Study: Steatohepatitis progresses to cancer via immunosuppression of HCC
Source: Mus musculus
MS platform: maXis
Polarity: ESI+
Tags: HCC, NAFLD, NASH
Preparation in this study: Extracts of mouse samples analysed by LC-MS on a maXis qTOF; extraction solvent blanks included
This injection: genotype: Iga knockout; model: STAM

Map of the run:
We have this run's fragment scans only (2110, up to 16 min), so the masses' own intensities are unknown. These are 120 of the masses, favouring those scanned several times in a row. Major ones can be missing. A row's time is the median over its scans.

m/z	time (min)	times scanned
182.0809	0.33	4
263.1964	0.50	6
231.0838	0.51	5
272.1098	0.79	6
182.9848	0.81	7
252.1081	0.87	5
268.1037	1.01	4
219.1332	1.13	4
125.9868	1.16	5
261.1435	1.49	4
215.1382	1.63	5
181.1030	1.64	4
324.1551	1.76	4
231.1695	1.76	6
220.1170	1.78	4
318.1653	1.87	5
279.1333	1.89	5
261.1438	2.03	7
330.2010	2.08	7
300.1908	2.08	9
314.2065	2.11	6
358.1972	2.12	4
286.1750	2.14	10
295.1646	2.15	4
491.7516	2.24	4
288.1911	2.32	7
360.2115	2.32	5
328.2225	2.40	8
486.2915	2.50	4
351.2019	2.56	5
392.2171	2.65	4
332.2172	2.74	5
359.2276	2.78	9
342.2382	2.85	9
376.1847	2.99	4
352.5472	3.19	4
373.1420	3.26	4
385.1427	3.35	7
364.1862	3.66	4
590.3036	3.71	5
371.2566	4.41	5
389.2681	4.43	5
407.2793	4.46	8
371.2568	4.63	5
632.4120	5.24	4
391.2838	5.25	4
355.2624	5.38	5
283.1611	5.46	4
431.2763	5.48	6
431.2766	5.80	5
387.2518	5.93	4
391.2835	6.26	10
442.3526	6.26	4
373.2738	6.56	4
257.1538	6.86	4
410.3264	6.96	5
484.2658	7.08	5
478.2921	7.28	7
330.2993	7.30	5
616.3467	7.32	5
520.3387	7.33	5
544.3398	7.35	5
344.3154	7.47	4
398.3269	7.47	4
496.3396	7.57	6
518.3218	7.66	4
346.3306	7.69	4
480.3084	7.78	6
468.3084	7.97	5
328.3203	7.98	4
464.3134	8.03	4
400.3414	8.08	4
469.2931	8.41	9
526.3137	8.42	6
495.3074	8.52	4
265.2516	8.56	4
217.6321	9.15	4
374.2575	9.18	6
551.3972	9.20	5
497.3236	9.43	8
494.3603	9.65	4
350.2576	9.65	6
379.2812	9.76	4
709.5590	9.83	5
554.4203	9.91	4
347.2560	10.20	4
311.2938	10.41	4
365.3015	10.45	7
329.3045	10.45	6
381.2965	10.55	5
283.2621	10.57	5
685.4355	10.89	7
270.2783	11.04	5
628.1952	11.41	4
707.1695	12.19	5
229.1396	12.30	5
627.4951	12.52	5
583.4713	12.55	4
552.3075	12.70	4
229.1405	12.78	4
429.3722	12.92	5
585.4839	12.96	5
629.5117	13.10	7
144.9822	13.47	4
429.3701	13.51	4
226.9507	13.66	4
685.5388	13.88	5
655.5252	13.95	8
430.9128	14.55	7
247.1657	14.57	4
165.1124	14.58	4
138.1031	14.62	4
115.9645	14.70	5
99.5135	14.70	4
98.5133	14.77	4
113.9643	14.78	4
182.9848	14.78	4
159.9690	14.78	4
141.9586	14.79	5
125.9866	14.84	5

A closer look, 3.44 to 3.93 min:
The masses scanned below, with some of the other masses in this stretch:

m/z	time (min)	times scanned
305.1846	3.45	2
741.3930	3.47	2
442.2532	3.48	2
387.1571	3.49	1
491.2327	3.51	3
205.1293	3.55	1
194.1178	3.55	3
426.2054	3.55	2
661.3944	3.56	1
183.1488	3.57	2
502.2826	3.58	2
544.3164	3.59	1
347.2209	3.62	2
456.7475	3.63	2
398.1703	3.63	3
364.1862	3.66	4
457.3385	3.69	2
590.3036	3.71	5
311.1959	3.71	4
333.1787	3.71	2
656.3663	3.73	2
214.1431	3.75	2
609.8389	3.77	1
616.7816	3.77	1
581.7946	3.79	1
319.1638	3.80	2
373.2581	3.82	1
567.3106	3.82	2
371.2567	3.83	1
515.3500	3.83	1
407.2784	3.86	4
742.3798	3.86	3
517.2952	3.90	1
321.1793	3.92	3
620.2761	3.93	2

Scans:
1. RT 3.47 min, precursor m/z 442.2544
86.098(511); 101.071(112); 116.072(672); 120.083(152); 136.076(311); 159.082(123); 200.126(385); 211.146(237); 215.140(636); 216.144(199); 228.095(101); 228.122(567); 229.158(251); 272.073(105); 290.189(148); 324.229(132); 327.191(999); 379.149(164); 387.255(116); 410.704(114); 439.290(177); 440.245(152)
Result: Fragments with one fitting formula: 136.076 C8H10NO+, 101.071 C4H9N2O+. No confident formula. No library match.

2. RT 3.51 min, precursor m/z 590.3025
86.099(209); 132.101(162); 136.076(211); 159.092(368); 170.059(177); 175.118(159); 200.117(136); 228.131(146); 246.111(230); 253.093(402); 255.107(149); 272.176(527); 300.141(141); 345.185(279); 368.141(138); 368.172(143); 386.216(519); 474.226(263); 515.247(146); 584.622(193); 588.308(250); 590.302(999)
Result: Fragments with one fitting formula: 159.092 C10H11N2+. No confident formula. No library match.

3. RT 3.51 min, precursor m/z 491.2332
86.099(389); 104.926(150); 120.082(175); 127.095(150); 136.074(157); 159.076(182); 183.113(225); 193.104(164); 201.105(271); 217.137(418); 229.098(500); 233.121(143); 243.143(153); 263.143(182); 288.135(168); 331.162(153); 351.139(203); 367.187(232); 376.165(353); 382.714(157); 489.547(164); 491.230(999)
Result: Ion formula probably C24H35N4O5S+. A better scan would help confirm this.
Peak assignments:
- 491.230 = precursor
- 376.165 = C22H22N3O3+
- 367.187 = C21H25N3O3+•
- 351.139 = C22H23O2S+
- 233.121 = C11H21O3S+
- 217.137 = C10H21N2OS+
- 201.105 = C9H17N2OS+
- 193.104 = C12H17S+
- 183.113 = C9H15N2O2+
- 159.076 = C6H11N2O3+
Ranked candidates for C24H34N4O5S [M+H]+:
- 8% CSCCC(N)C(=O)N1CCCC1C(=O)NC(Cc1ccccc1)C(=O)N1CCCC1C(=O)O (in silico)
- 3% CSCCC(NC(=O)C1CCCN1)C(=O)NC(Cc1ccccc1)C(=O)N1CCCC1C(=O)O (in silico)
- 89% other

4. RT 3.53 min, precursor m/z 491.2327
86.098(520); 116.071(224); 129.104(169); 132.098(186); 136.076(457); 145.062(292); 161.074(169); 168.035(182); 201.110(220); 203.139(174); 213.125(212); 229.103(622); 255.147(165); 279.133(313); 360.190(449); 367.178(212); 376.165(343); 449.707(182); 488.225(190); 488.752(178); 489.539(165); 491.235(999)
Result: Ion formula probably C24H35N4O5S+. A better scan would help confirm this.
Peak assignments:
- 491.235 = precursor
- 376.165 = C22H22N3O3+
- 360.190 = C19H26N3O4+
- 279.133 = C14H19N2O4+
- 255.147 = C8H23N4O3S+
- 213.125 = C13H15N3+•
- 203.139 = C9H19N2O3+
- 168.035 = C7H8N2OS+•
- 161.074 = C6H13N2OS+
- 136.076 = C8H10NO+
- 116.071 = C5H10NO2+
Ranked candidates for C24H34N4O5S [M+H]+:
- 8% CSCCC(N)C(=O)N1CCCC1C(=O)NC(Cc1ccccc1)C(=O)N1CCCC1C(=O)O (in silico)
- 3% CSCCC(NC(=O)C1CCCN1)C(=O)NC(Cc1ccccc1)C(=O)N1CCCC1C(=O)O (in silico)
- 89% other

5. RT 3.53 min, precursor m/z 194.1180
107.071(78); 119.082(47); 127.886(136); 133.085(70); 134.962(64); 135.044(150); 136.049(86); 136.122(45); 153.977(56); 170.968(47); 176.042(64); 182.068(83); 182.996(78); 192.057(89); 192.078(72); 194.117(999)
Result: Ion formula probably C11H16NO2+. A better scan would help confirm this.

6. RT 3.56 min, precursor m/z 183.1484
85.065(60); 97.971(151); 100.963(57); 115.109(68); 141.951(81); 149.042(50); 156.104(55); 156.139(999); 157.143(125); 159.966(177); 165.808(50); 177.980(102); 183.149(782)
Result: Ion formula C10H19N2O+; adduct and structure open. A better scan would help confirm this.

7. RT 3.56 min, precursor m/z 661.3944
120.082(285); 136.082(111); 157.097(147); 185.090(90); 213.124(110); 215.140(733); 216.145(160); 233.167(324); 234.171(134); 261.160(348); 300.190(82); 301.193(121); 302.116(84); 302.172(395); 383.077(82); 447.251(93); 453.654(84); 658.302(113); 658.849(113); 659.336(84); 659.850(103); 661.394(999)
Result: C33H53N6O8+; most likely C33H52N6O8 as [M+H]+. No structure assigned. A better scan would help confirm this.
Peak assignments:
- 661.394 = precursor
- 302.116 = C20H16NO2+
- 301.193 = C23H25+
- 261.160 = C15H21N2O2+
- 215.140 = C10H19N2O3+
- 213.124 = C10H17N2O3+
- 185.090 = C6H11N5O2+•
- 157.097 = C7H13N2O2+

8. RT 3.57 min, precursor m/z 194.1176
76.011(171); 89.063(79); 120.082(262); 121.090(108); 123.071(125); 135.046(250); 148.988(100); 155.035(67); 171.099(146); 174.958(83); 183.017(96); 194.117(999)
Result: Ion formula probably C11H16NO2+. A better scan would help confirm this.

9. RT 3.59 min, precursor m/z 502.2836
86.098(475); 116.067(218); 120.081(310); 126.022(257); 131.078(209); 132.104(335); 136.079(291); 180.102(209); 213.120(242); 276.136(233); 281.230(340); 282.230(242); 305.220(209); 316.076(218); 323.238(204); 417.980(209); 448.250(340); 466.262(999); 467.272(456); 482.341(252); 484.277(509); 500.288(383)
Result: [M+H]+ of C25H43NO7S; a weak lead is CC(CC(=O)NCCS(=O)(=O)O)C1CCC2C3C(O)CC4CC(O)CCC4(C)C3CC(O)C12C or something close to it.

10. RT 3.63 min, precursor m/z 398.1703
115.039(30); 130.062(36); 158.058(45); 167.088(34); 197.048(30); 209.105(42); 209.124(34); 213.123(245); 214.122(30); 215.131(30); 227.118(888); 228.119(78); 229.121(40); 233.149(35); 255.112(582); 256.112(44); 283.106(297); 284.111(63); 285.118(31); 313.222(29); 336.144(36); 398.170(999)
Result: C21H24N3O5+; most likely C21H23N3O5 as [M+H]+. No structure assigned.
Peak assignments:
- 398.170 = precursor
- 283.106 = C16H15N2O3+
- 255.112 = C15H15N2O2+
- 227.118 = C14H15N2O+
- 213.123 = C10H17N2O3+
Ranked candidates for C21H23N3O5 [M+H]+:
- 21% O=C(Cc1c[nH]c2ccccc12)C(=O)N1CCCC1C(=O)N1CCCC1C(=O)O (in silico)
- 79% other

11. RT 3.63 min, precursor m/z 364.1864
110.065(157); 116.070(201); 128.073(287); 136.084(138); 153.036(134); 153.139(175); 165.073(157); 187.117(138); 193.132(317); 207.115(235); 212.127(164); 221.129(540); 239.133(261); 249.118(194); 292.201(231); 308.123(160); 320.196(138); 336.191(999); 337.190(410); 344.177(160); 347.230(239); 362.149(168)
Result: Precursor loses CO to 336.191, CO2 to 320.196, C4H8 to 308.123. Fragments with one fitting formula: 153.139 C9H17N2+, 116.070 C5H10NO2+. No confident formula. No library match.

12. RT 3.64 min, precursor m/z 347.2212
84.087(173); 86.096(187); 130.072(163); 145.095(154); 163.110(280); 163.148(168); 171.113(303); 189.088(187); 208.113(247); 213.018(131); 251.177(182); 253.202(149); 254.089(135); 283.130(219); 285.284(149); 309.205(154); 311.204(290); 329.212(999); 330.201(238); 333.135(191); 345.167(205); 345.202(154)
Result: Precursor loses H2O to 329.212. Fragments with one fitting formula: 163.148 C12H19+, 86.096 C5H12N+. No confident formula. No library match.

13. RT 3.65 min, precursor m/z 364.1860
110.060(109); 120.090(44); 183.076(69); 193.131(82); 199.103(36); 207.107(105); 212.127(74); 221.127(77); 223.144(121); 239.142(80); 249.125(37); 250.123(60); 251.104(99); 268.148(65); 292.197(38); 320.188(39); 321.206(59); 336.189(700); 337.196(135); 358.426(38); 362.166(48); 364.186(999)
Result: Ion formula probably C18H26N3O5+. A better scan would help confirm this.
Peak assignments:
- 364.186 = precursor
- 336.189 = C17H26N3O4+ (loss of CO)
- 251.104 = C12H15N2O4+
- 250.123 = C17H16NO+
- 223.144 = C12H19N2O2+
- 221.127 = C12H17N2O2+
- 212.127 = C11H18NO3+
- 183.076 = C8H11N2O3+
- 110.060 = C6H8NO+

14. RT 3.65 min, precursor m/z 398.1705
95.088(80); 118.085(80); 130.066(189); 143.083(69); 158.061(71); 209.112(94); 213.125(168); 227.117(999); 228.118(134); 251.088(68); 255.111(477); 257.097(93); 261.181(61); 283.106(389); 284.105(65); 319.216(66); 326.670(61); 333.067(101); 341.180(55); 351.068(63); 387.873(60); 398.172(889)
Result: Ion formula probably C21H24N3O5+. A better scan would help confirm this.
Peak assignments:
- 398.172 = precursor
- 284.105 = C20H14NO+
- 283.106 = C16H15N2O3+
- 255.111 = C15H15N2O2+
- 227.117 = C14H15N2O+
- 213.125 = C13H15N3+•
- 209.112 = C7H17N2O5+

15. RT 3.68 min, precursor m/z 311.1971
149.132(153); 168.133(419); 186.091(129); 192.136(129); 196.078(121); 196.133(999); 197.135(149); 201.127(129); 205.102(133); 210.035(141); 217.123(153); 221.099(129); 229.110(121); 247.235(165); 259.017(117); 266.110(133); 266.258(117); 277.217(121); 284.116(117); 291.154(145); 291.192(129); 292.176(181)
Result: Ion formula probably C16H27N2O4+. A better scan would help confirm this. Much of the strong signal is not assigned to this ion.

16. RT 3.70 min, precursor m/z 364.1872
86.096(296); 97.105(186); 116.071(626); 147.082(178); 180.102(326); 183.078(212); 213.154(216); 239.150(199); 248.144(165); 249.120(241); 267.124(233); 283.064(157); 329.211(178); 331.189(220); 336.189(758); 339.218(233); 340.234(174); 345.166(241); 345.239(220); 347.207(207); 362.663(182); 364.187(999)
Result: Ion formula probably C18H26N3O5+. A better scan would help confirm this.

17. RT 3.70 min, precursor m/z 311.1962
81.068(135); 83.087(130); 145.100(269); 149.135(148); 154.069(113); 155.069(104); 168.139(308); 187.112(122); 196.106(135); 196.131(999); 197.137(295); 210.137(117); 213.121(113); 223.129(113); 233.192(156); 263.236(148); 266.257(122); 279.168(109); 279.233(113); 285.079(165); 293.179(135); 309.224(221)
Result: Ion formula probably C16H27N2O4+. A better scan would help confirm this. Much of the strong signal is not assigned to this ion.

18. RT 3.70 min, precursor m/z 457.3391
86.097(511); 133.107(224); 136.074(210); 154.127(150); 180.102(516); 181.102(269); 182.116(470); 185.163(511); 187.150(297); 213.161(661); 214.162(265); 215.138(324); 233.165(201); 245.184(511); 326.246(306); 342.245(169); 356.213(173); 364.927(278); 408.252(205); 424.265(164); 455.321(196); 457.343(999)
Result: Fragments with one fitting formula: 86.097 C5H12N+. No confident formula. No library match.

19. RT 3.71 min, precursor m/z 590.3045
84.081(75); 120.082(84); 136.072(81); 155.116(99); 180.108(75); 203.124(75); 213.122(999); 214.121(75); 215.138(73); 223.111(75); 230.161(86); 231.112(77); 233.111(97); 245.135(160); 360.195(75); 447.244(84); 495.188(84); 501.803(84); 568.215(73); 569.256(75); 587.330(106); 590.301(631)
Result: Fragments with one fitting formula: 120.082 C8H10N+, 84.081 C5H10N+. No confident formula. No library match.

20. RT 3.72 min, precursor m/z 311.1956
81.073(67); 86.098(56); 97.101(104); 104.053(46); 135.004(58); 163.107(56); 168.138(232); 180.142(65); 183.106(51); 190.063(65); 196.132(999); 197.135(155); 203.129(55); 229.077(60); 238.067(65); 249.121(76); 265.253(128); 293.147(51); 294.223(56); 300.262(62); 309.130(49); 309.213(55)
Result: C16H27N2O4+; most likely C16H26N2O4 as [M+H]+. No structure assigned.

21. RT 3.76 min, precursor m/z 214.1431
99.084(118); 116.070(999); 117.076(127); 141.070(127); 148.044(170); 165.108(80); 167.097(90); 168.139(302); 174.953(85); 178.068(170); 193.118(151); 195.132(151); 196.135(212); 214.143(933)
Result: C11H20NO3+; most likely C11H19NO3 as [M+H]+. No structure assigned. Likely class: Carboxylic acids and derivatives.
Peak assignments:
- 214.143 = precursor
- 168.139 = C10H18NO+ (loss of CH2O2)
- 116.070 = C5H10NO2+ (loss of C6H10O)

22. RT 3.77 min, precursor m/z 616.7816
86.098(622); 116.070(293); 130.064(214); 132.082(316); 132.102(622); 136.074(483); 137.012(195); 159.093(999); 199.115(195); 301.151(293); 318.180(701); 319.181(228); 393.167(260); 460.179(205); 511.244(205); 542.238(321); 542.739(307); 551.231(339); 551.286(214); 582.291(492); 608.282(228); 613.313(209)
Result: Fragments with one fitting formula: 132.102 C6H14NO2+, 130.064 C9H8N+, 116.070 C5H10NO2+. No confident formula. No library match.

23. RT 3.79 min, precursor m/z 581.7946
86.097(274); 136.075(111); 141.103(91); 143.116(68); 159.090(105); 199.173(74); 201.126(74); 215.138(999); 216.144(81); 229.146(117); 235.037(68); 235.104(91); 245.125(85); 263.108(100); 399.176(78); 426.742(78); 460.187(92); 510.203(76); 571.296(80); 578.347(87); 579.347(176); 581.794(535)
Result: Fragments with one fitting formula: 141.103 C7H13N2O+, 86.097 C5H12N+. No confident formula. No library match.

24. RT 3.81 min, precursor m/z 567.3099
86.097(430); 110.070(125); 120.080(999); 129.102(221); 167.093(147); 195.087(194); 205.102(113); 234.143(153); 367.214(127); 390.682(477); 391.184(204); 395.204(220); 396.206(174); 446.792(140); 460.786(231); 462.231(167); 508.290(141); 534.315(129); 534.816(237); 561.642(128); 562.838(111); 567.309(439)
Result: Fragments with one fitting formula: 120.080 C8H10N+, 86.097 C5H12N+. No confident formula. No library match.

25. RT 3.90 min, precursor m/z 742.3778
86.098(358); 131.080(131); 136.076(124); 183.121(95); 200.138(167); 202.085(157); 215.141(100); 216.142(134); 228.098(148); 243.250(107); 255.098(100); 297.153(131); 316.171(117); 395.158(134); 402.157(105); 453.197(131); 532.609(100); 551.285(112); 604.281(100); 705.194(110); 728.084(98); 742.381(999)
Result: Fragments with one fitting formula: 136.076 C8H10NO+, 131.080 C5H11N2O2+. No confident formula. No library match.

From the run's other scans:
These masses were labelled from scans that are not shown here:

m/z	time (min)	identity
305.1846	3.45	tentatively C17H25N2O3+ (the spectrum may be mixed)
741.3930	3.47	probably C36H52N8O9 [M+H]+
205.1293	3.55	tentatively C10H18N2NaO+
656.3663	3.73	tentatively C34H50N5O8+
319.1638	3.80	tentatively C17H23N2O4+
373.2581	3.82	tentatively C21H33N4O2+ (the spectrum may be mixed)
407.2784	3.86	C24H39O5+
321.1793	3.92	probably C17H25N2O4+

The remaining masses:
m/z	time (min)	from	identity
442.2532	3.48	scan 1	unassigned
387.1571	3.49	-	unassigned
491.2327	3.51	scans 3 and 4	tentatively C24H35N4O5S+
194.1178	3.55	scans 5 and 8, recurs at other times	tentatively C11H16NO2+ (perhaps background, or a peak's tail)
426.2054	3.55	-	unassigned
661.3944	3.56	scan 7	probably C33H52N6O8 [M+H]+
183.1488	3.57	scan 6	probably C10H19N2O+
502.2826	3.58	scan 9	tentatively CC(CC(=O)NCCS(=O)(=O)O)C1CCC2C3C(O)CC4CC(O)CCC4(C)C3CC(O)C12C or an isomer, C25H43NO7S [M+H]+
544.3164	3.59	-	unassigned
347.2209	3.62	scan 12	unassigned
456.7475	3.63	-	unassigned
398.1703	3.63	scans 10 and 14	probably C21H23N3O5 [M+H]+
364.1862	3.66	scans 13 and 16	tentatively C18H26N3O5+
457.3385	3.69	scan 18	unassigned
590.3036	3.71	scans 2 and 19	unassigned
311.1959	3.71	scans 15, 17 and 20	probably C16H26N2O4 [M+H]+
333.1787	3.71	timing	probably [M+Na]+ of the molecule that gives 311.1959 (C16H26N2O4)
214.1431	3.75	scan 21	probably C11H19NO3 [M+H]+
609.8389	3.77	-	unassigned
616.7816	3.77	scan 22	unassigned
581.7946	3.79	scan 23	unassigned
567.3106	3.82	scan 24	unassigned
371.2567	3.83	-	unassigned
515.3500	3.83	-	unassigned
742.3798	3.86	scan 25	unassigned
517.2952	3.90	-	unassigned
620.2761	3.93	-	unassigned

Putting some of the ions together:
- At 3.71 min, 2 masses probably come from one molecule, C16H26N2O4: 311.1959 [M+H]+ and 333.1787 [M+Na]+.